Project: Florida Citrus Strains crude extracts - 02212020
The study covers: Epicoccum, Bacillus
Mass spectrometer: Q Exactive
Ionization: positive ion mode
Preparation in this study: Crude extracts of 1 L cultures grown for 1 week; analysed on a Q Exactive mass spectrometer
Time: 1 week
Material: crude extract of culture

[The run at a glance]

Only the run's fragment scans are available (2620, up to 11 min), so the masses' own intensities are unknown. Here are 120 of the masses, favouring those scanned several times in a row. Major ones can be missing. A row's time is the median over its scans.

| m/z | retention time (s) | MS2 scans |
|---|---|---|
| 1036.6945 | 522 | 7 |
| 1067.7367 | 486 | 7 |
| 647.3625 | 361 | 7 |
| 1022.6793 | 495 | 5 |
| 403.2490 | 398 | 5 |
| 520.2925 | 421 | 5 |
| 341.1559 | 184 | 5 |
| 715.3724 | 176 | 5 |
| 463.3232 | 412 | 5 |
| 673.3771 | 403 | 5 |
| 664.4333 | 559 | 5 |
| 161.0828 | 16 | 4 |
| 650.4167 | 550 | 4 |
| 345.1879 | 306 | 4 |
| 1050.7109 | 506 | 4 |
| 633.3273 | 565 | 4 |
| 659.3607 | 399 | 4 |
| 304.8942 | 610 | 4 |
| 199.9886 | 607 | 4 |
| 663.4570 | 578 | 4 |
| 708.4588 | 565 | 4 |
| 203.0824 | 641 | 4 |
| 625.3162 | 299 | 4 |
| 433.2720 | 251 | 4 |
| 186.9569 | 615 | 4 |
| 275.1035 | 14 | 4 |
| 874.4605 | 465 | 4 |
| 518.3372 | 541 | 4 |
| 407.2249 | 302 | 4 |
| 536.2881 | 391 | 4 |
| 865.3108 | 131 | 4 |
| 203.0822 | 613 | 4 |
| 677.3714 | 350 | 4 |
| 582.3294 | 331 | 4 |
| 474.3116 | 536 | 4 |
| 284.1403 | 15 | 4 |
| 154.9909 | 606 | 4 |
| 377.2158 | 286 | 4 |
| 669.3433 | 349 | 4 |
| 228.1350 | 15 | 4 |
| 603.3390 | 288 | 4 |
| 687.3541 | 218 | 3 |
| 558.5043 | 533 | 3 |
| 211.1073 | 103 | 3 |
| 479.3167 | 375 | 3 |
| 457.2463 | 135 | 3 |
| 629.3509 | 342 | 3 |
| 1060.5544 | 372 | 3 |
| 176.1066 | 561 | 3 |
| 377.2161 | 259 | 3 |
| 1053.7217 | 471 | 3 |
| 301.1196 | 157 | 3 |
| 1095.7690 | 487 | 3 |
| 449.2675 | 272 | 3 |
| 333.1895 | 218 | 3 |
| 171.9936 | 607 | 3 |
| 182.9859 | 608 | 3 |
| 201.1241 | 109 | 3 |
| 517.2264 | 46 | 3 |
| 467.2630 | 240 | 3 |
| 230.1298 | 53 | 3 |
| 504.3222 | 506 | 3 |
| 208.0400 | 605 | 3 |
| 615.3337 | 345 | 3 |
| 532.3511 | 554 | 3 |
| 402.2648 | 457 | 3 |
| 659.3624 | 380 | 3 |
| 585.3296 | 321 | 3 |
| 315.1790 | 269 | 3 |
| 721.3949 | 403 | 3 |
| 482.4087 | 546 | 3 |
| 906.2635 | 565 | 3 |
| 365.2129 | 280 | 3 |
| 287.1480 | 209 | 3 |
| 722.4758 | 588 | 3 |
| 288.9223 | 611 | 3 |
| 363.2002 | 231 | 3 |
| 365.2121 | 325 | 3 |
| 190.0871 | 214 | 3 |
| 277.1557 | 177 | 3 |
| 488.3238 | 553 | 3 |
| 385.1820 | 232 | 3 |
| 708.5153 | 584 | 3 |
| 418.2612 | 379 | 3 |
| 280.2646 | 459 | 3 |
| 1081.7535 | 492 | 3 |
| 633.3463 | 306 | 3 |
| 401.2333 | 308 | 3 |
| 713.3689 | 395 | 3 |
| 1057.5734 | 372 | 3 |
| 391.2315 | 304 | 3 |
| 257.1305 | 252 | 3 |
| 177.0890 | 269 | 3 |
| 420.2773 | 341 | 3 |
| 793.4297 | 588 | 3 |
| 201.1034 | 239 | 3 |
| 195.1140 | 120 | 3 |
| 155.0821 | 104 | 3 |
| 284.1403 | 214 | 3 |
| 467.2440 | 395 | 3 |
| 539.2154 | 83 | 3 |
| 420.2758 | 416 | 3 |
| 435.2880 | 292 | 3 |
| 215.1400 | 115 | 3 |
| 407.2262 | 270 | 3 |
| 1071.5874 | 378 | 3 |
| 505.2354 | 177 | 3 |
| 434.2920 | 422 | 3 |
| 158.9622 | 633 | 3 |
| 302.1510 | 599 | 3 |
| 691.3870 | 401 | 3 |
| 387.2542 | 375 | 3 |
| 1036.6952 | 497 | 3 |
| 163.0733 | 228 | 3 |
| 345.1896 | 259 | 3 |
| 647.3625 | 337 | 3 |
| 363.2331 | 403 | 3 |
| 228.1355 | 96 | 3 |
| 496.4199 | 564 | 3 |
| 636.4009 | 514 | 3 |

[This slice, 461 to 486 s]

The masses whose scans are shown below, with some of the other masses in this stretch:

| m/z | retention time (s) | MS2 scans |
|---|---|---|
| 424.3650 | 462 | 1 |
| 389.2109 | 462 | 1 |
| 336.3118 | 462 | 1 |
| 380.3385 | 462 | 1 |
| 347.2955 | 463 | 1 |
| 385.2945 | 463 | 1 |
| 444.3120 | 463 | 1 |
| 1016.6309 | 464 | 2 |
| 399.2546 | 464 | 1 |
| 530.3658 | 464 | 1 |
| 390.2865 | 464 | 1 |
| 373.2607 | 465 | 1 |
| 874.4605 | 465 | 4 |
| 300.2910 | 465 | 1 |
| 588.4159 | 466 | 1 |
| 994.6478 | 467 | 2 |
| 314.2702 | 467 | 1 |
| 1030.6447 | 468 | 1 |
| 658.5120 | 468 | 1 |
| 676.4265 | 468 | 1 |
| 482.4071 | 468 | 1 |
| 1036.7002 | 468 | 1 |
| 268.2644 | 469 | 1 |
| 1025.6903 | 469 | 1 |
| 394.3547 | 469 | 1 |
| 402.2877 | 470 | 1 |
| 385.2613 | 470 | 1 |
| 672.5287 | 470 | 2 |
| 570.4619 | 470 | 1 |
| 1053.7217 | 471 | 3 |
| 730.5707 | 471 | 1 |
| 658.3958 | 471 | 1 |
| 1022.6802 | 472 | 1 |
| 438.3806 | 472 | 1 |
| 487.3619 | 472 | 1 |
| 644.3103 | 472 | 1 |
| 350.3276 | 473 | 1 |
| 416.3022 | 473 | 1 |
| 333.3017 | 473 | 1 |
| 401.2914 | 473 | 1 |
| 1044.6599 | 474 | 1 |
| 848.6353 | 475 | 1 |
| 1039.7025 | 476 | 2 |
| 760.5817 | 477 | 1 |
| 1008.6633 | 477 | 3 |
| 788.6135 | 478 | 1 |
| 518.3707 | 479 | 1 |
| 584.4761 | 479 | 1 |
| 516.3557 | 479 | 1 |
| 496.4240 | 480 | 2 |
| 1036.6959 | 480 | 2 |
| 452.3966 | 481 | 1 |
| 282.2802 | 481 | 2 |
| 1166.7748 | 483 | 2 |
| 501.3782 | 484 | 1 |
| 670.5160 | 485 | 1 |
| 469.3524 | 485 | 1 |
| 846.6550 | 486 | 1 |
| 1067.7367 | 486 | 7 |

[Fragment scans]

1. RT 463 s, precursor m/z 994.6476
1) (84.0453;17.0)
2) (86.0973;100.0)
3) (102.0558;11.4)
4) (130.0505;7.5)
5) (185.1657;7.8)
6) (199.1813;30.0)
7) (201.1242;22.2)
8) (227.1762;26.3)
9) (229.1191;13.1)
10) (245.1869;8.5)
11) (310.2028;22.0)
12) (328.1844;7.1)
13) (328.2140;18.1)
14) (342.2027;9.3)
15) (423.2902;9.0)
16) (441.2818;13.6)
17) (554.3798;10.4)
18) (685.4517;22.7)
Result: C50H88N7O13+; most likely C50H87N7O13 as [M+H]+. No structure assigned. Confidence 0.96.
Candidates for C50H87N7O13 [M+H]+, with the chance of each: 0.23 CCCCCCCCCC1CC(=O)NC(CCC(=O)O)C(=O)NC(CC(C)C)C(=O)NC(CC(C)C)C(=O)NC(C(C)C)C(=O)NC(CC(=O)O)C(=O)NC(CC(C)C)C(=O)NC(CC(C)C)C(=O)O1; 0.20 Lipopeptide NO, CC(C)CCCCCCC1CC(=O)NC(CCC(=O)O)C(=O)NC(CC(C)C)C(=O)NC(CC(C)C)C(=O)NC(C(C)C)C(=O)NC(CC(=O)O)C(=O)NC(CC(C)C)C(=O)NC(CC(C)C)C(=O)O1; 0.57 something else
Peak formulas, by exact mass: 554.3798 = C24H52N5O9+; 328.1844 = C10H26N5O7+; 310.2028 = C17H28NO4+; 245.1869 = C12H25N2O3+; 229.1191 = C10H17N2O4+; 227.1762 = C12H23N2O2+; 201.1242 = C9H17N2O3+; 199.1813 = C11H23N2O+; 185.1657 = C10H21N2O+; 130.0505 = C5H8NO3+; 102.0558 = C4H8NO2+; 86.0973 = C5H12N+; 84.0453 = C4H6NO+

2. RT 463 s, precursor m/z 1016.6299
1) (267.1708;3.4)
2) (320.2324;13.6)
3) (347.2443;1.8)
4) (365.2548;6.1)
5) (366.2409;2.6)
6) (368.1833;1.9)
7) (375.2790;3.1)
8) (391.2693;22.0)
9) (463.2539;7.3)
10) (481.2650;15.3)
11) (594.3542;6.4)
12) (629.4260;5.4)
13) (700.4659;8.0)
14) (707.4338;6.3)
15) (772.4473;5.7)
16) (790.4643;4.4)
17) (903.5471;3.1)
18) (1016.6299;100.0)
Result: Appears at about the same time as scan 1, and the two masses fit one molecule, C50H87N7O13, as [M+H]+ there and [M+Na]+ here. The ion is then C50H87N7NaO13+.
Peak formulas, by exact mass: 1016.6299 = C50H87N7NaO13+ precursor; 375.2790 = C24H36N2Na+; 320.2324 = C16H31N3NaO2+; 267.1708 = C14H23N2O3+

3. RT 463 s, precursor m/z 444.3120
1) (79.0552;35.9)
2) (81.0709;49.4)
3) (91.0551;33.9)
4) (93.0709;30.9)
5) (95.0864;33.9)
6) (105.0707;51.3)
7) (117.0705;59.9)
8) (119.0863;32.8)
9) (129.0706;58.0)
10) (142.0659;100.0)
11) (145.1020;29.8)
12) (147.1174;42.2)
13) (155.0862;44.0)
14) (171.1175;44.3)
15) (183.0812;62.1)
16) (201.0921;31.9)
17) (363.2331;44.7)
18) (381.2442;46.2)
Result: Tentative composition C27H42NO4+. Confidence 0.83.
Candidates for C27H38O4 [M+NH4]+, with the chance of each: 0.14 1-hydroxy-25,27-didehydrovitamin D3 26,23-lactone, C=C1CC(CC(C)C2CCC3C(=CC=C4CC(O)CC(O)C4=C)CCCC32C)OC1=O; 0.04 C=C1CC(CC(C)C2CCC3C(=CC=C4CC(O)C(=C)C(O)C4)CCCC32C)OC1=O; 0.82 something else
Peak formulas, by exact mass: 381.2442 = C25H33O3+; 363.2331 = C25H31O2+; 201.0921 = C13H13O2+; 183.0812 = C13H11O+; 171.1175 = C13H15+; 155.0862 = C12H11+; 147.1174 = C11H15+; 145.1020 = C11H13+; 142.0659 = C10H8N+; 129.0706 = C10H9+; 119.0863 = C9H11+; 117.0705 = C9H9+; 105.0707 = C8H9+; 95.0864 = C7H11+; 93.0709 = C7H9+; 91.0551 = C7H7+; 81.0709 = C6H9+; 79.0552 = C6H7+

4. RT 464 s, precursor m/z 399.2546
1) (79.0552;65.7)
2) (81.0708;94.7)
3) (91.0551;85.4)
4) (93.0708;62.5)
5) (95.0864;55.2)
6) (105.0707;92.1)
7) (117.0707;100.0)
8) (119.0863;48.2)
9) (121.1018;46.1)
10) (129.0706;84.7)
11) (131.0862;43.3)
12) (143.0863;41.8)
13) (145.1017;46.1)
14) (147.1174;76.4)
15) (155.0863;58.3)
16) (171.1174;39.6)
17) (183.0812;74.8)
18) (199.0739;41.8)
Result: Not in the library, but it fragments like Bufalin (CC12CCC(O)CC1CCC1C2CCC2(C)C(c3ccc(=O)oc3)CCC12O) offset by +12.0000 = +C. That gives C25H34O4 ([M+H]+). The formula is firmer than the structure.
Peak formulas, by exact mass: 183.0812 = C13H11O+; 171.1174 = C13H15+; 155.0863 = C12H11+; 147.1174 = C11H15+; 145.1017 = C11H13+; 143.0863 = C11H11+; 131.0862 = C10H11+; 129.0706 = C10H9+; 121.1018 = C9H13+; 119.0863 = C9H11+; 117.0707 = C9H9+; 105.0707 = C8H9+; 95.0864 = C7H11+; 93.0708 = C7H9+; 91.0551 = C7H7+; 81.0708 = C6H9+; 79.0552 = C6H7+

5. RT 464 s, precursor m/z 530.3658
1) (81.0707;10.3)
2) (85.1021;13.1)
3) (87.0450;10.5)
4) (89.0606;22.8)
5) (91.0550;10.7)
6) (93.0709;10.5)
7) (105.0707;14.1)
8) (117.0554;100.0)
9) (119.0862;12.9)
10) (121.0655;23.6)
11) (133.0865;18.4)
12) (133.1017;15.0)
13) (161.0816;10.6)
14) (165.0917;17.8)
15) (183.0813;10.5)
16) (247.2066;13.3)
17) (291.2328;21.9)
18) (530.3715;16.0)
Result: Fragments with one fitting formula: 133.1017 C10H13+, 133.0865 C6H13O3+, 121.0655 C8H9O+, 119.0862 C9H11+, 117.0554 C5H9O3+, 105.0707 C8H9+, 93.0709 C7H9+, 91.0550 C7H7+, 89.0606 C4H9O2+, 87.0450 C4H7O2+, 85.1021 C6H13+, 81.0707 C6H9+. Often a marker: 133.0865 (polyethylene glycol unit), 89.0606 (polyethylene glycol unit); isomers are possible. No confident formula. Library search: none.

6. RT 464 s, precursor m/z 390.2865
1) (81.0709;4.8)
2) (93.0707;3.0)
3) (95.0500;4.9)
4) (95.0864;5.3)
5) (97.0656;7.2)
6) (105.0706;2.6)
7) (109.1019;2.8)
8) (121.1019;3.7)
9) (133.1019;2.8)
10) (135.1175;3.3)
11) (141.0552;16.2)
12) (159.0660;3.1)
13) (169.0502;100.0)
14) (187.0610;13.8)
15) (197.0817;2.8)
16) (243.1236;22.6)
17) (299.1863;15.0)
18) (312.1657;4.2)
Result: C20H40NO6+; most likely C20H36O6 as [M+NH4]+. No structure assigned. Confidence 0.96.
Peak formulas, by exact mass: 187.0610 = C8H11O5+; 169.0502 = C8H9O4+; 141.0552 = C7H9O3+; 97.0656 = C6H9O+; 95.0864 = C7H11+; 95.0500 = C6H7O+; 81.0709 = C6H9+

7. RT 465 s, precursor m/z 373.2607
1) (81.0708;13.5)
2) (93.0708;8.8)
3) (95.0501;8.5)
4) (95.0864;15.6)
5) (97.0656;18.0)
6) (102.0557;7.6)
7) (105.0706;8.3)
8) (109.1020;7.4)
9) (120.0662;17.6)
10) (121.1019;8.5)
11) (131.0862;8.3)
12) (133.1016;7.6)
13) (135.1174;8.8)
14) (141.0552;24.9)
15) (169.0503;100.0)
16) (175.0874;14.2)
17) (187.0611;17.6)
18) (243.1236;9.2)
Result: Comes out with scan 6, and the two masses fit one molecule, C20H36O6, as [M+NH4]+ there and [M+H]+ here. That would make the ion C20H37O6+.
Peak formulas, by exact mass: 243.1236 = C12H19O5+; 187.0611 = C8H11O5+; 169.0503 = C8H9O4+; 141.0552 = C7H9O3+; 135.1174 = C10H15+; 133.1016 = C10H13+; 131.0862 = C10H11+; 121.1019 = C9H13+; 109.1020 = C8H13+; 105.0706 = C8H9+; 97.0656 = C6H9O+; 95.0864 = C7H11+; 95.0501 = C6H7O+; 93.0708 = C7H9+; 81.0708 = C6H9+

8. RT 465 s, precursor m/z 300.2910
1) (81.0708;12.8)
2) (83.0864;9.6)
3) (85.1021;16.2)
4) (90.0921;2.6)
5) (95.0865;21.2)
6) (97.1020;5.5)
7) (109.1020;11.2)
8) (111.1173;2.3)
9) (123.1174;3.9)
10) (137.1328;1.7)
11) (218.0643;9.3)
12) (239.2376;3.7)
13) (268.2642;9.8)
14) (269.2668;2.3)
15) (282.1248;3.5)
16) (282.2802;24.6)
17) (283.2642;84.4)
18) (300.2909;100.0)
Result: Likely Palmitoylethanolamide, CCCCCCCCCCCCCCCC(=O)NCCO or a close isomer (C18H37NO2, [M+H]+). Confidence 0.75.
Peak formulas, by exact mass: 300.2909 = C18H38NO2+ precursor; 283.2642 = C18H35O2+ loss of NH3; 282.2802 = C18H36NO+ loss of H2O; 268.2642 = C17H34NO+ loss of CH4O; 239.2376 = C16H31O+ loss of C2H7NO; 123.1174 = C9H15+; 109.1020 = C8H13+; 97.1020 = C7H13+; 95.0865 = C7H11+; 85.1021 = C6H13+; 83.0864 = C6H11+; 81.0708 = C6H9+

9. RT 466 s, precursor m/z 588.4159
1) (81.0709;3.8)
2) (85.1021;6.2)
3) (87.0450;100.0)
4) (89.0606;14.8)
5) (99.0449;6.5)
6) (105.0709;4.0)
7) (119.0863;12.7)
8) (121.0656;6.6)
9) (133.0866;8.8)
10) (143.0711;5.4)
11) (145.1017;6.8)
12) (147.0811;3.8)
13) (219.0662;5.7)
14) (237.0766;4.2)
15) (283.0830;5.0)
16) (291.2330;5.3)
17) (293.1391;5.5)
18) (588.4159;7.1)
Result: [M+NH4]+ of C31H54O9; best candidate, uncertain: CCCCCCCCCc1ccc(OCCOCCOCCOCCOCCOCCOCCOC(C)=O)cc1. Confidence 0.58.
Candidates for C31H54O9 [M+NH4]+, with the chance of each: 0.58 CCCCCCCCCc1ccc(OCCOCCOCCOCCOCCOCCOCCOC(C)=O)cc1; 0.04 CCCCCCCCCc1ccc(OCCOCCOCCOCCOCCOCCOCCOCC=O)cc1; 0.04 CCCCCCCCCc1ccc(OCCOCCOCCOCCOCCOCCOCCCC(=O)O)cc1; 0.34 something else
Peak formulas, by exact mass: 588.4159 = C31H58NO9+ precursor; 293.1391 = C16H21O5+; 291.2330 = C19H31O2+; 283.0830 = C13H15O7+; 237.0766 = C12H13O5+; 219.0662 = C12H11O4+; 145.1017 = C11H13+; 143.0711 = C7H11O3+; 121.0656 = C8H9O+; 119.0863 = C9H11+; 105.0709 = C8H9+; 99.0449 = C5H7O2+; 87.0450 = C4H7O2+; 85.1021 = C6H13+

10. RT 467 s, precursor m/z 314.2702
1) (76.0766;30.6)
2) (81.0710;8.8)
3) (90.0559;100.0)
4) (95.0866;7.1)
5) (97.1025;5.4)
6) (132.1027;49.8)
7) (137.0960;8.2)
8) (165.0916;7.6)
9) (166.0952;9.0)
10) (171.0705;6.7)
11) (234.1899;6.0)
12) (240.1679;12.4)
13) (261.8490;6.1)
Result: C18H36NO3+; most likely C18H35NO3 as [M+H]+. No structure assigned. Confidence 0.90.
Peak formulas, by exact mass: 165.0916 = C10H13O2+; 137.0960 = C9H13O+; 132.1027 = C6H14NO2+; 97.1025 = C7H13+; 95.0866 = C7H11+; 90.0559 = C3H8NO2+; 81.0710 = C6H9+; 76.0766 = C3H10NO+

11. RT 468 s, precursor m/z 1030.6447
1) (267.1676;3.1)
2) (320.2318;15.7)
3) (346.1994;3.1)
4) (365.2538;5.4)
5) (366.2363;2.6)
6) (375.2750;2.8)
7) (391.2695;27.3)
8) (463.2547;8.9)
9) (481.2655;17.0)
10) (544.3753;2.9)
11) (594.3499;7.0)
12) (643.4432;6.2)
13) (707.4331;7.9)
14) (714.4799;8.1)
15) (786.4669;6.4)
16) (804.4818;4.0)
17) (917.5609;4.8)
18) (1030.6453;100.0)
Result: C51H89N7NaO13+; most likely C51H89N7O13 as [M+Na]+. No structure assigned. Confidence 0.99.
Candidates for C51H89N7O13 [M+Na]+, with the chance of each: 0.17 Surfactin A, CC(C)CCCCCCCC1CC(=O)NC(CCC(=O)O)C(=O)NC(CC(C)C)C(=O)NC(CC(C)C)C(=O)NC(C(C)C)C(=O)NC(CC(=O)O)C(=O)NC(CC(C)C)C(=O)NC(CC(C)C)C(=O)O1; 0.08 CCC(C)C1NC(=O)C(CC(C)C)NC(=O)C(CC(=O)O)NC(=O)C(C(C)C)NC(=O)C(CC(C)C)NC(=O)C(CC(C)C)NC(=O)C(CCC(=O)O)NC(=O)CC(CCCCCCCC(C)C)OC1=O; 0.08 CCC(C)CCCCCCC1CC(=O)NC(CCC(=O)O)C(=O)NC(CC(C)C)C(=O)NC(CC(C)C)C(=O)NC(C(C)C)C(=O)NC(CC(=O)O)C(=O)NC(CC(C)C)C(=O)NC(CC(C)C)C(=O)O1; 0.06 CCC(C)CCCCCCC1CC(=O)NC(CCC(=O)O)C(=O)NC(CC(C)C)C(=O)NC(CC(C)C)C(=O)NC(C(C)C)C(=O)NC(CC(=O)O)C(=O)NC(CC(C)C)C(=O)NC(C(C)CC)C(=O)O1; 0.03 Gageostatin C, CCC(C)CC(C)CCCC=CC(=O)NC(CCC(=O)O)C(=O)NC(CC(C)C)C(=O)NC(CC(C)C)C(=O)NC(C(=O)NC(CC(=O)O)C(=O)NC(CC(C)C)C(=O)NC(CC(C)C)C(=O)O)C(C)C; 0.58 something else
Peak formulas, by exact mass: 1030.6453 = C51H89N7NaO13+ precursor; 366.2363 = C14H32N5O6+; 267.1676 = C9H23N4O5+

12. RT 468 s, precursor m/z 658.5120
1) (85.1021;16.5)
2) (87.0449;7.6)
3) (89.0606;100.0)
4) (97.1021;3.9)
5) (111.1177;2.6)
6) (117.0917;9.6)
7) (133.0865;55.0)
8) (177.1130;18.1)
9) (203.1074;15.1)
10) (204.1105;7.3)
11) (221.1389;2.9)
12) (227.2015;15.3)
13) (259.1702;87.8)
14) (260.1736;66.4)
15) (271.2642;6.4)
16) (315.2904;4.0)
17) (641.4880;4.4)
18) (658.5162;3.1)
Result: C33H72NO11+; most likely C33H68O11 as [M+NH4]+. No structure assigned. Confidence 1.00. Likely class: Organooxygen compounds.
Candidates for C33H68O11 [M+NH4]+, with the chance of each: 0.42 C13-Alcohol-10-ethoxylate, CCCCCCCCCCCCCOCCOCCOCCOCCOCCOCCOCCOCCOCCOCCO; 0.10 CC(C)CCCCCCCCCCOCCOCCOCCOCCOCCOCCOCCOCCOCCOCCO; 0.48 something else
Peak formulas, by exact mass: 658.5162 = C33H72NO11+ precursor; 641.4880 = C33H69O11+ loss of NH3; 271.2642 = C17H35O2+; 259.1702 = C17H23O2+; 227.2015 = C14H27O2+; 203.1074 = C13H15O2+; 177.1130 = C8H17O4+; 133.0865 = C6H13O3+; 117.0917 = C6H13O2+; 89.0606 = C4H9O2+; 87.0449 = C4H7O2+; 85.1021 = C6H13+

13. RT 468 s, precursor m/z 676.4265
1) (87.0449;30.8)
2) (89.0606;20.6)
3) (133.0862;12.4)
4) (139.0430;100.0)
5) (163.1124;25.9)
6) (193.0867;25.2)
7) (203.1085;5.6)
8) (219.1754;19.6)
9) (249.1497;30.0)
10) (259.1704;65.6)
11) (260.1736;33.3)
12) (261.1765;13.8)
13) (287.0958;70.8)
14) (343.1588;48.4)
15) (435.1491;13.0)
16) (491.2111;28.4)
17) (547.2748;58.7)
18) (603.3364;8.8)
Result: Fragments with one fitting formula: 163.1124 C11H15O+, 133.0862 C6H13O3+, 89.0606 C4H9O2+, 87.0449 C4H7O2+. Often a marker: 89.0606 (polyethylene glycol unit); isomers are possible. No confident formula. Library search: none.

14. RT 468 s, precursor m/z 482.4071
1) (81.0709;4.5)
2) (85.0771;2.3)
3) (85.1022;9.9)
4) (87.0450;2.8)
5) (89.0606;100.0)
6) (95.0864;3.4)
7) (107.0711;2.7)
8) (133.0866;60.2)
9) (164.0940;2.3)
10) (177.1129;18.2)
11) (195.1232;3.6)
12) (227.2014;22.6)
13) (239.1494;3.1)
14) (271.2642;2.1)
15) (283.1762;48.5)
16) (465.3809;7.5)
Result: C25H56NO7+; most likely C25H52O7 as [M+NH4]+. No structure assigned. Confidence 0.96.
Peak formulas, by exact mass: 465.3809 = C25H53O7+ loss of NH3; 283.1762 = C12H27O7+; 227.2014 = C14H27O2+; 85.1022 = C6H13+; 81.0709 = C6H9+

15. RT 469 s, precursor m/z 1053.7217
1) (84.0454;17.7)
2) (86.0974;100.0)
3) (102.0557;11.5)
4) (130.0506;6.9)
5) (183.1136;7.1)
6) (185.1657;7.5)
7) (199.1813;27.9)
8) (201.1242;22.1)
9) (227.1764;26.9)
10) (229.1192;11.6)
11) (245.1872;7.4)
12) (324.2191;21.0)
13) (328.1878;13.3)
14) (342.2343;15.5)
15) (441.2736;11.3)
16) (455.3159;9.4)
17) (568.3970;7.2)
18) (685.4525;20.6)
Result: Tentatively CCCCCCCCCCCCC1CC(=O)NC(CCC(=O)O)C(=O)NC(CC(C)C)C(=O)NC(CC(C)C)C(=O)NC(C(C)C)C(=O)NC(CC(=O)O)C(=O)NC(CC(C)C)C(=O)NC(CC(C)C)C(=O)O1 or a related isomer (C53H93N7O13, [M+NH4]+). Confidence 0.52.
Candidates for C53H93N7O13 [M+NH4]+, with the chance of each: 0.06 CCCCCCCCCCCCC1CC(=O)NC(CCC(=O)O)C(=O)NC(CC(C)C)C(=O)NC(CC(C)C)C(=O)NC(C(C)C)C(=O)NC(CC(=O)O)C(=O)NC(CC(C)C)C(=O)NC(CC(C)C)C(=O)O1; 0.06 Surfactin C, CC(C)CCCCCCCCCC1CC(O)=NC(CCC(=O)O)C(O)=NC(CC(C)C)C(O)=NC(CC(C)C)C(O)=NC(C(C)C)C(O)=NC(CC(=O)O)C(O)=NC(CC(C)C)C(O)=NC(CC(C)C)C(=O)O1; 0.88 something else
Peak formulas, by exact mass: 328.1878 = C15H26N3O5+; 245.1872 = C12H25N2O3+; 229.1192 = C10H17N2O4+; 227.1764 = C12H23N2O2+; 201.1242 = C9H17N2O3+; 199.1813 = C11H23N2O+; 185.1657 = C10H21N2O+; 183.1136 = C9H15N2O2+; 130.0506 = C5H8NO3+; 102.0557 = C4H8NO2+; 86.0974 = C5H12N+; 84.0454 = C4H6NO+

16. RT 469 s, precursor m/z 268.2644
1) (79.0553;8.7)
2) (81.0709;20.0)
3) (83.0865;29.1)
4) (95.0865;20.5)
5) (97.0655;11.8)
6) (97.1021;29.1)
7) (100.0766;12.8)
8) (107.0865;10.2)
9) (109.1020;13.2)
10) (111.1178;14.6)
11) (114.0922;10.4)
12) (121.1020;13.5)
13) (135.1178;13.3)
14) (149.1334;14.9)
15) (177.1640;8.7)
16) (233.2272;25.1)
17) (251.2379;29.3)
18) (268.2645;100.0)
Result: Composition C17H34NO+; not identified further. May be an in-source fragment. Confidence 1.00.
Peak formulas, by exact mass: 268.2645 = C17H34NO+ precursor; 251.2379 = C17H31O+ loss of NH3; 233.2272 = C17H29+ loss of H2O + NH3; 135.1178 = C10H15+; 121.1020 = C9H13+; 114.0922 = C6H12NO+; 111.1178 = C8H15+; 109.1020 = C8H13+; 107.0865 = C8H11+; 100.0766 = C5H10NO+; 97.1021 = C7H13+; 97.0655 = C6H9O+; 95.0865 = C7H11+; 83.0865 = C6H11+; 81.0709 = C6H9+; 79.0553 = C6H7+

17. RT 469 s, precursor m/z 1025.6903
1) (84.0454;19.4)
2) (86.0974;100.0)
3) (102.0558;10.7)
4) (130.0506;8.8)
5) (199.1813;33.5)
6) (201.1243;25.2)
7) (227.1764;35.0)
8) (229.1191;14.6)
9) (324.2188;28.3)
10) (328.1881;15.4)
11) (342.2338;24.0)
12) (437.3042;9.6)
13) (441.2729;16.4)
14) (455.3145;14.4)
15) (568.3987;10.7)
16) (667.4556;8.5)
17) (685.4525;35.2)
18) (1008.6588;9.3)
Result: Appears at about the same time as scan 11, and the two masses fit one molecule, C51H89N7O13, as [M+Na]+ there and [M+NH4]+ here. That would make the ion C51H93N8O13+.
Candidates for C51H89N7O13 [M+NH4]+, with the chance of each: 0.24 Surfactin A, CC(C)CCCCCCCC1CC(=O)NC(CCC(=O)O)C(=O)NC(CC(C)C)C(=O)NC(CC(C)C)C(=O)NC(C(C)C)C(=O)NC(CC(=O)O)C(=O)NC(CC(C)C)C(=O)NC(CC(C)C)C(=O)O1; 0.12 CCC(C)CCCCCCC1CC(=O)NC(CCC(=O)O)C(=O)NC(CC(C)C)C(=O)NC(CC(C)C)C(=O)NC(C(C)C)C(=O)NC(CC(=O)O)C(=O)NC(CC(C)C)C(=O)NC(C(C)CC)C(=O)O1; 0.09 CCC(C)C1NC(=O)C(CC(C)C)NC(=O)C(CC(=O)O)NC(=O)C(C(C)C)NC(=O)C(CC(C)C)NC(=O)C(CC(C)C)NC(=O)C(CCC(=O)O)NC(=O)CC(CCCCCCCC(C)C)OC1=O; 0.03 CCC(C)CCCCCCC1CC(=O)NC(CCC(=O)O)C(=O)NC(CC(C)C)C(=O)NC(CC(C)C)C(=O)NC(C(C)C)C(=O)NC(CC(=O)O)C(=O)NC(CC(C)C)C(=O)NC(CC(C)C)C(=O)O1; 0.52 something else
Peak formulas, by exact mass: 328.1881 = C15H26N3O5+; 229.1191 = C10H17N2O4+; 227.1764 = C12H23N2O2+; 201.1243 = C9H17N2O3+; 199.1813 = C11H23N2O+; 130.0506 = C5H8NO3+; 102.0558 = C4H8NO2+; 86.0974 = C5H12N+; 84.0454 = C4H6NO+

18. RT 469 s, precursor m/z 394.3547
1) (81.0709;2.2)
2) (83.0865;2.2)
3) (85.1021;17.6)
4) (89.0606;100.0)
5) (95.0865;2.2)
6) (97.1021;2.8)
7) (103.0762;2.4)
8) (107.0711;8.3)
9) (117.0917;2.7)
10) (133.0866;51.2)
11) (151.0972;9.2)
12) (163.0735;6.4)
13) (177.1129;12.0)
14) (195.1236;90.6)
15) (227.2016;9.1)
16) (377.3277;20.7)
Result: C21H48NO5+; most likely C21H44O5 as [M+NH4]+. No structure assigned. Confidence 0.95. Likely class: Organooxygen compounds.
Candidates for C21H44O5 [M+NH4]+, with the chance of each: 0.13 2-[2-[2-(2-tridecoxyethoxy)ethoxy]ethoxy]ethanol, CCCCCCCCCCCCCOCCOCCOCCOCCO; 0.06 2-[2-[2-(2-tridecan-7-yloxyethoxy)ethoxy]ethoxy]ethanol, CCCCCCC(CCCCCC)OCCOCCOCCOCCO; 0.04 CCCCCCCCCCCC(C)OCCOCCOCCOCCO (in silico); 0.77 something else
Peak formulas, by exact mass: 377.3277 = C21H45O5+ loss of NH3; 195.1236 = C8H19O5+; 151.0972 = C6H15O4+; 107.0711 = C4H11O3+; 85.1021 = C6H13+

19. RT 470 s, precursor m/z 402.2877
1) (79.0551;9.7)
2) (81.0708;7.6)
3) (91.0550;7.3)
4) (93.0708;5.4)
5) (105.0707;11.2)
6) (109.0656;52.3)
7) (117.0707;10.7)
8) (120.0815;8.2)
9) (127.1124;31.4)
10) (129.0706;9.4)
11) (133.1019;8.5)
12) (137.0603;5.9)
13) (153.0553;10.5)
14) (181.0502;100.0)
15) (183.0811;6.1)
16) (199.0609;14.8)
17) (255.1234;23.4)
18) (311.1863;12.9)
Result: Fragments with one fitting formula: 153.0553 C8H9O3+, 133.1019 C10H13+, 129.0706 C10H9+, 127.1124 C8H15O+, 120.0815 C8H10N+, 117.0707 C9H9+, 109.0656 C7H9O+, 105.0707 C8H9+, 93.0708 C7H9+, 91.0550 C7H7+, 81.0708 C6H9+, 79.0551 C6H7+. No confident formula. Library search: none.

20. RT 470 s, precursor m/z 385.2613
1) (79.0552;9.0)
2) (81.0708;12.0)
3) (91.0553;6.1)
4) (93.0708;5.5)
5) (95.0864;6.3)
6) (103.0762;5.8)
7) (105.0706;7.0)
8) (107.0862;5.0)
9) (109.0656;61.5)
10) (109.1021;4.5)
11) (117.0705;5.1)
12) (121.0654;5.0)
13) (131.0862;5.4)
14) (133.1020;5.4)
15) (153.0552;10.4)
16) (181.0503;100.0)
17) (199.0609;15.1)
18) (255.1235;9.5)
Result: C21H37O6+; most likely C21H36O6 as [M+H]+. No structure assigned. Confidence 0.91.
Candidates for C21H36O6 [M+H]+, with the chance of each: 0.22 tributyl cyclohexane-1,2,3-tricarboxylate, CCCCOC(=O)C1CCCC(C(=O)OCCCC)C1C(=O)OCCCC; 0.15 tributyl cyclohexane-1,2,4-tricarboxylate, CCCCOC(=O)C1CCC(C(=O)OCCCC)C(C(=O)OCCCC)C1; 0.09 tris(2-methylpropyl) cyclohexane-1,2,3-tricarboxylate, CC(C)COC(=O)C1CCCC(C(=O)OCC(C)C)C1C(=O)OCC(C)C; 0.06 tributyl cyclohexane-1,3,5-tricarboxylate, CCCCOC(=O)C1CC(C(=O)OCCCC)CC(C(=O)OCCCC)C1; 0.06 tris(2-methylpropyl) cyclohexane-1,2,4-tricarboxylate, CC(C)COC(=O)C1CCC(C(=O)OCC(C)C)C(C(=O)OCC(C)C)C1; 0.42 something else
Peak formulas, by exact mass: 255.1235 = C13H19O5+; 199.0609 = C9H11O5+; 181.0503 = C9H9O4+; 153.0552 = C8H9O3+; 133.1020 = C10H13+; 131.0862 = C10H11+; 121.0654 = C8H9O+; 117.0705 = C9H9+; 109.1021 = C8H13+; 109.0656 = C7H9O+; 107.0862 = C8H11+; 105.0706 = C8H9+; 103.0762 = C5H11O2+; 95.0864 = C7H11+; 93.0708 = C7H9+; 91.0553 = C7H7+; 81.0708 = C6H9+; 79.0552 = C6H7+

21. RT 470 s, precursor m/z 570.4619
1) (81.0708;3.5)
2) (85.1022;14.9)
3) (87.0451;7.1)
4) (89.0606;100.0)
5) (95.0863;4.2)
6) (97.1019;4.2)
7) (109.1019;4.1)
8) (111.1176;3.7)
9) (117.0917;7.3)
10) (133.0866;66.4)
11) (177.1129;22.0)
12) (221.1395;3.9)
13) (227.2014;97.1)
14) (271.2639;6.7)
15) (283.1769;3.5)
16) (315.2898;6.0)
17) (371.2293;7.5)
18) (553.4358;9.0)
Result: C29H64NO9+; most likely C29H60O9 as [M+NH4]+. No structure assigned. Confidence 0.94.
Peak formulas, by exact mass: 553.4358 = C29H61O9+ loss of NH3; 371.2293 = C16H35O9+; 271.2639 = C17H35O2+; 227.2014 = C14H27O2+; 177.1129 = C8H17O4+; 133.0866 = C6H13O3+; 117.0917 = C6H13O2+; 109.1019 = C8H13+; 97.1019 = C7H13+; 95.0863 = C7H11+; 89.0606 = C4H9O2+; 87.0451 = C4H7O2+; 85.1022 = C6H13+

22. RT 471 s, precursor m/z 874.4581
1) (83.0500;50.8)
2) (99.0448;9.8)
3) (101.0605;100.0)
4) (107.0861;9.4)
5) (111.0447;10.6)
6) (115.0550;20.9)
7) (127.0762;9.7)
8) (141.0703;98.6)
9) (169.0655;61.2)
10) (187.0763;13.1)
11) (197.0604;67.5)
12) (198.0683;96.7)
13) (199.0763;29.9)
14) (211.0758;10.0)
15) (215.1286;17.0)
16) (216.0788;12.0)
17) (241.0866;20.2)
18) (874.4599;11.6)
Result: Fragments with one fitting formula: 141.0703 C11H9+, 127.0762 C7H11O2+, 115.0550 C9H7+, 111.0447 C6H7O2+, 107.0861 C8H11+, 101.0605 C5H9O2+, 99.0448 C5H7O2+, 83.0500 C5H7O+. No confident formula. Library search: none.

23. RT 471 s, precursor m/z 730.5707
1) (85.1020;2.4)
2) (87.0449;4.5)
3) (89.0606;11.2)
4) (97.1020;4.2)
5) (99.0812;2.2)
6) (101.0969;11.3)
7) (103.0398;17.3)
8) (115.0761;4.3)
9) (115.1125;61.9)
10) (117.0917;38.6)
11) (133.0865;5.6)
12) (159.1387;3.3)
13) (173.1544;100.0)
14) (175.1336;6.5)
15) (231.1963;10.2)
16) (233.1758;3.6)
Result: C37H80NO12+; most likely C37H76O12 as [M+NH4]+. No structure assigned. Confidence 0.90.
Candidates for C37H76O12 [M+NH4]+, with the chance of each: 0.38 CCCCOCC(C)OCC(C)OCC(C)OCC(C)OCC(C)OCC(C)OCC(C)OCC(C)OCC(C)OCC(C)OCC(C)O; 0.13 CCCCOC(C)COC(C)COC(C)COC(C)COC(C)COC(C)COC(C)COC(C)COC(C)COC(C)COC(C)CO; 0.03 CCCCOCCCOCCCOCCCOCCCOCCCOCCCOCCCOCCCOCCCOCCCOCCCO; 0.46 something else
Peak formulas, by exact mass: 231.1963 = C13H27O3+; 175.1336 = C9H19O3+; 173.1544 = C10H21O2+; 133.0865 = C6H13O3+; 117.0917 = C6H13O2+; 115.1125 = C7H15O+; 115.0761 = C6H11O2+; 103.0398 = C4H7O3+; 101.0969 = C6H13O+; 97.1020 = C7H13+; 89.0606 = C4H9O2+; 87.0449 = C4H7O2+

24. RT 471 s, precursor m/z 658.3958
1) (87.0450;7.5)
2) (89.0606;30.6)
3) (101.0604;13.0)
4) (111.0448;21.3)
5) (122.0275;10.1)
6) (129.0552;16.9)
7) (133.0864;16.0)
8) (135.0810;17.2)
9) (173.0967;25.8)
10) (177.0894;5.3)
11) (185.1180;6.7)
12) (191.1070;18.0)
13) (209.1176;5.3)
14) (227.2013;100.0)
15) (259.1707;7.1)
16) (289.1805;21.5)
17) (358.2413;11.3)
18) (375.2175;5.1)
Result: Fragments with one fitting formula: 135.0810 C9H11O+, 133.0864 C6H13O3+, 129.0552 C6H9O3+, 111.0448 C6H7O2+, 101.0604 C5H9O2+, 89.0606 C4H9O2+, 87.0450 C4H7O2+. Often a marker: 133.0864 (polyethylene glycol unit), 89.0606 (polyethylene glycol unit); isomers are possible. No confident formula. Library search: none.

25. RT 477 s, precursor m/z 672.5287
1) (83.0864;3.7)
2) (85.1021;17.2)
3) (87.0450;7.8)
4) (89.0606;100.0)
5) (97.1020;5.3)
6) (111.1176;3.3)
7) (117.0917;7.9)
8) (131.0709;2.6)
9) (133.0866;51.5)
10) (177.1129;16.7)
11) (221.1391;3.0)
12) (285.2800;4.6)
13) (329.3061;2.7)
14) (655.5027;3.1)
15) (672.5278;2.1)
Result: C34H74NO11+; most likely C34H70O11 as [M+NH4]+. No structure assigned. Confidence 0.98. Likely class: Organooxygen compounds.
Candidates for C34H70O11 [M+NH4]+, with the chance of each: 0.50 CCCCCCCCCCCCCCOCCOCCOCCOCCOCCOCCOCCOCCOCCOCCO; 0.50 something else
Peak formulas, by exact mass: 672.5278 = C34H74NO11+ precursor; 285.2800 = C18H37O2+; 177.1129 = C8H17O4+; 133.0866 = C6H13O3+; 117.0917 = C6H13O2+; 97.1020 = C7H13+; 89.0606 = C4H9O2+; 87.0450 = C4H7O2+; 85.1021 = C6H13+

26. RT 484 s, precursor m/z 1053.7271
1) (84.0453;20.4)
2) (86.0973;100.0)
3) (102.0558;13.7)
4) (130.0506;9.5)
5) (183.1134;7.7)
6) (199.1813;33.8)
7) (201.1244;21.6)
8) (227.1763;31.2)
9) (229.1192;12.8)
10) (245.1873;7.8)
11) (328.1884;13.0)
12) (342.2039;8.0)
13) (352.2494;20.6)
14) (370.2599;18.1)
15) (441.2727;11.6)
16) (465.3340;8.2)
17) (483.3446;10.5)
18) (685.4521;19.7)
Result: Tentatively CCCCCCCCCCCCC1CC(=O)NC(CCC(=O)O)C(=O)NC(CC(C)C)C(=O)NC(CC(C)C)C(=O)NC(C(C)C)C(=O)NC(CC(=O)O)C(=O)NC(CC(C)C)C(=O)NC(CC(C)C)C(=O)O1 or a related isomer (C53H93N7O13, [M+NH4]+). Confidence 0.52. Likely class: Peptidomimetics.
Candidates for C53H93N7O13 [M+NH4]+, with the chance of each: 0.06 CCCCCCCCCCCCC1CC(=O)NC(CCC(=O)O)C(=O)NC(CC(C)C)C(=O)NC(CC(C)C)C(=O)NC(C(C)C)C(=O)NC(CC(=O)O)C(=O)NC(CC(C)C)C(=O)NC(CC(C)C)C(=O)O1; 0.06 Surfactin C, CC(C)CCCCCCCCCC1CC(O)=NC(CCC(=O)O)C(O)=NC(CC(C)C)C(O)=NC(CC(C)C)C(O)=NC(C(C)C)C(O)=NC(CC(=O)O)C(O)=NC(CC(C)C)C(O)=NC(CC(C)C)C(=O)O1; 0.88 something else
Peak formulas, by exact mass: 370.2599 = C20H36NO5+; 352.2494 = C20H34NO4+; 245.1873 = C12H25N2O3+; 229.1192 = C10H17N2O4+; 227.1763 = C12H23N2O2+; 201.1244 = C9H17N2O3+; 199.1813 = C11H23N2O+; 183.1134 = C9H15N2O2+; 130.0506 = C5H8NO3+; 102.0558 = C4H8NO2+; 86.0973 = C5H12N+; 84.0453 = C4H6NO+

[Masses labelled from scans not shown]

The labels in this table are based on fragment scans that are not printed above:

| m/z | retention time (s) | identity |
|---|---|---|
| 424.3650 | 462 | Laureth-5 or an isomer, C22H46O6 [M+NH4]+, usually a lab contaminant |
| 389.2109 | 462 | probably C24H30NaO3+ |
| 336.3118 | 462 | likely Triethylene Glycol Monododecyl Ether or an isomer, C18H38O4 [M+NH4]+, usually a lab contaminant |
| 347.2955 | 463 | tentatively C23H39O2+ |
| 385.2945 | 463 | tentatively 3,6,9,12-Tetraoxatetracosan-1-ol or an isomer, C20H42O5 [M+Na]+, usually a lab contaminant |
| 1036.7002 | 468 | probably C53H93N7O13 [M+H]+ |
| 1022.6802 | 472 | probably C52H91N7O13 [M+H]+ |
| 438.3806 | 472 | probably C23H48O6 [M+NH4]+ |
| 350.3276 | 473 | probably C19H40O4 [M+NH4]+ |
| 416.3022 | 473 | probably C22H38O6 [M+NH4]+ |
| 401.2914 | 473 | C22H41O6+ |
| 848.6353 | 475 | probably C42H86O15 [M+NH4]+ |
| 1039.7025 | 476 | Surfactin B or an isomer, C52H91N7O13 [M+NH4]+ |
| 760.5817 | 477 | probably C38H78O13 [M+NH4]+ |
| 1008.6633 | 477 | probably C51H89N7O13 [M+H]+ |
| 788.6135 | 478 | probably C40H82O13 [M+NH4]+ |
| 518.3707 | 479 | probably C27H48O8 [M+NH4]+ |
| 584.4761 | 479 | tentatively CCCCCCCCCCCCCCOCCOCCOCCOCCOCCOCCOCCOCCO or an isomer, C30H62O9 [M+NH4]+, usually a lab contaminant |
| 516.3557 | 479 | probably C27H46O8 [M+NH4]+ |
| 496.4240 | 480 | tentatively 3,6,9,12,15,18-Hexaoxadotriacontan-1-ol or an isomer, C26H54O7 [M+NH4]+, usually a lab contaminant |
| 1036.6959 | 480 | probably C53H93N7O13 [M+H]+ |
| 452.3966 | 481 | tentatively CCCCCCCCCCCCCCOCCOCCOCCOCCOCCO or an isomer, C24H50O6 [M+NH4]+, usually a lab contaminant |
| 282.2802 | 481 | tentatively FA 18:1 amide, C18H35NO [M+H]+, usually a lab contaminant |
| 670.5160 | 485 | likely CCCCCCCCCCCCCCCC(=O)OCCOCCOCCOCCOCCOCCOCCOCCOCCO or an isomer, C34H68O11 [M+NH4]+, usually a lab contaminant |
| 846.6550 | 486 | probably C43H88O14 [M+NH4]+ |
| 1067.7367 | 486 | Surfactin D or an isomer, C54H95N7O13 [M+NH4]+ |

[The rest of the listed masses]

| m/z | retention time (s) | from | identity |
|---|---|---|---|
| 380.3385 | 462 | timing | probably [M+NH4]+ of the molecule that gives 385.2945 (tentatively 3,6,9,12-Tetraoxatetracosan-1-ol or an isomer), usually a lab contaminant |
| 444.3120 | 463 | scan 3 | tentatively C27H42NO4+ |
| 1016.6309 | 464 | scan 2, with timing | probably [M+Na]+ of the molecule that gives 994.6478 (C50H87N7O13) |
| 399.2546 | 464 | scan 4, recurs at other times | probably C25H34O4 [M+H]+ (perhaps background, or a peak's tail) |
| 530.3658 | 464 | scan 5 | unlabelled |
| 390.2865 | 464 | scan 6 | probably C20H36O6 [M+NH4]+ |
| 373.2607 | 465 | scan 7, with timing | probably [M+H]+ of the molecule that gives 390.2865 (C20H36O6) |
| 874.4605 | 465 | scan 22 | unlabelled |
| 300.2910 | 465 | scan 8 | likely Palmitoylethanolamide or an isomer, C18H37NO2 [M+H]+ |
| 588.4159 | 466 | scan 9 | tentatively CCCCCCCCCc1ccc(OCCOCCOCCOCCOCCOCCOCCOC(C)=O)cc1, C31H54O9 [M+NH4]+, usually a lab contaminant |
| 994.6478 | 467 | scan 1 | probably C50H87N7O13 [M+H]+ |
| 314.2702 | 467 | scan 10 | probably C18H35NO3 [M+H]+ |
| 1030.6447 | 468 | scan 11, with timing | probably [M+Na]+ of the molecule that gives 1025.6903 (C51H89N7O13) |
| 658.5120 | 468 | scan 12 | probably C33H68O11 [M+NH4]+ |
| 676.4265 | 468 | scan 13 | unlabelled |
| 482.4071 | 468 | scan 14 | probably C25H52O7 [M+NH4]+ |
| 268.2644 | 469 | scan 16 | C17H34NO+ |
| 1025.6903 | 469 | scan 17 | probably C51H89N7O13 [M+NH4]+ |
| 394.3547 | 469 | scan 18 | probably C21H44O5 [M+NH4]+ |
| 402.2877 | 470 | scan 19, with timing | probably [M+NH4]+ of the molecule that gives 385.2613 (C21H36O6) |
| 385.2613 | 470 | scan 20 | probably C21H36O6 [M+H]+ |
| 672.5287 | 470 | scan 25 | probably C34H70O11 [M+NH4]+ |
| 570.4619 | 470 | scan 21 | probably C29H60O9 [M+NH4]+ |
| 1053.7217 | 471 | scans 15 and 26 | tentatively CCCCCCCCCCCCC1CC(=O)NC(CCC(=O)O)C(=O)NC(CC(C)C)C(=O)NC(CC(C)C)C(=O)NC(C(C)C)C(=O)NC(CC(=O)O)C(=O)NC(CC(C)C)C(=O)NC(CC(C)C)C(=O)O1 or an isomer, C53H93N7O13 [M+NH4]+ |
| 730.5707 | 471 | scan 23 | probably C37H76O12 [M+NH4]+ |
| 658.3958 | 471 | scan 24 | unlabelled |
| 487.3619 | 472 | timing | probably [M+Na]+ of the molecule that gives 482.4071 (C25H52O7) |
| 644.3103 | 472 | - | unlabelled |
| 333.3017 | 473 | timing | probably [M+H]+ of the molecule that gives 350.3276 (C19H40O4) |
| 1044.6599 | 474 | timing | probably [M+Na]+ of the molecule that gives 1039.7025 (Surfactin B or an isomer) |
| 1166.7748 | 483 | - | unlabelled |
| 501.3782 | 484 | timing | probably [M+Na]+ of the molecule that gives 496.4240 (tentatively 3,6,9,12,15,18-Hexaoxadotriacontan-1-ol or an isomer), usually a lab contaminant |
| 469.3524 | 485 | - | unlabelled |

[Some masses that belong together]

- At 463 s, 2 masses probably come from one molecule, tentatively 3,6,9,12-Tetraoxatetracosan-1-ol or an isomer (C20H42O5), usually a lab contaminant: 385.2945 [M+Na]+ and 380.3385 [M+NH4]+.
- At 464 s, 2 masses probably come from one molecule, C20H36O6: 390.2865 [M+NH4]+ and 373.2607 [M+H]+.
- At 467 s, 2 masses probably come from one molecule, C50H87N7O13: 994.6478 [M+H]+ and 1016.6309 [M+Na]+.
- At 468 s, 2 masses probably come from one molecule, C25H52O7: 482.4071 [M+NH4]+ and 487.3619 [M+Na]+.
- At 469 s, 2 masses probably come from one molecule, C51H89N7O13: 1025.6903 [M+NH4]+ and 1030.6447 [M+Na]+.
- At 470 s, 2 masses probably come from one molecule, C21H36O6: 385.2613 [M+H]+ and 402.2877 [M+NH4]+.
- At 473 s, 2 masses probably come from one molecule, C19H40O4: 350.3276 [M+NH4]+ and 333.3017 [M+H]+.
- At 476 s, 2 masses probably come from one molecule, Surfactin B or an isomer (C52H91N7O13): 1039.7025 [M+NH4]+ and 1044.6599 [M+Na]+.
- At 480 s, 2 masses probably come from one molecule, tentatively 3,6,9,12,15,18-Hexaoxadotriacontan-1-ol or an isomer (C26H54O7), usually a lab contaminant: 496.4240 [M+NH4]+ and 501.3782 [M+Na]+.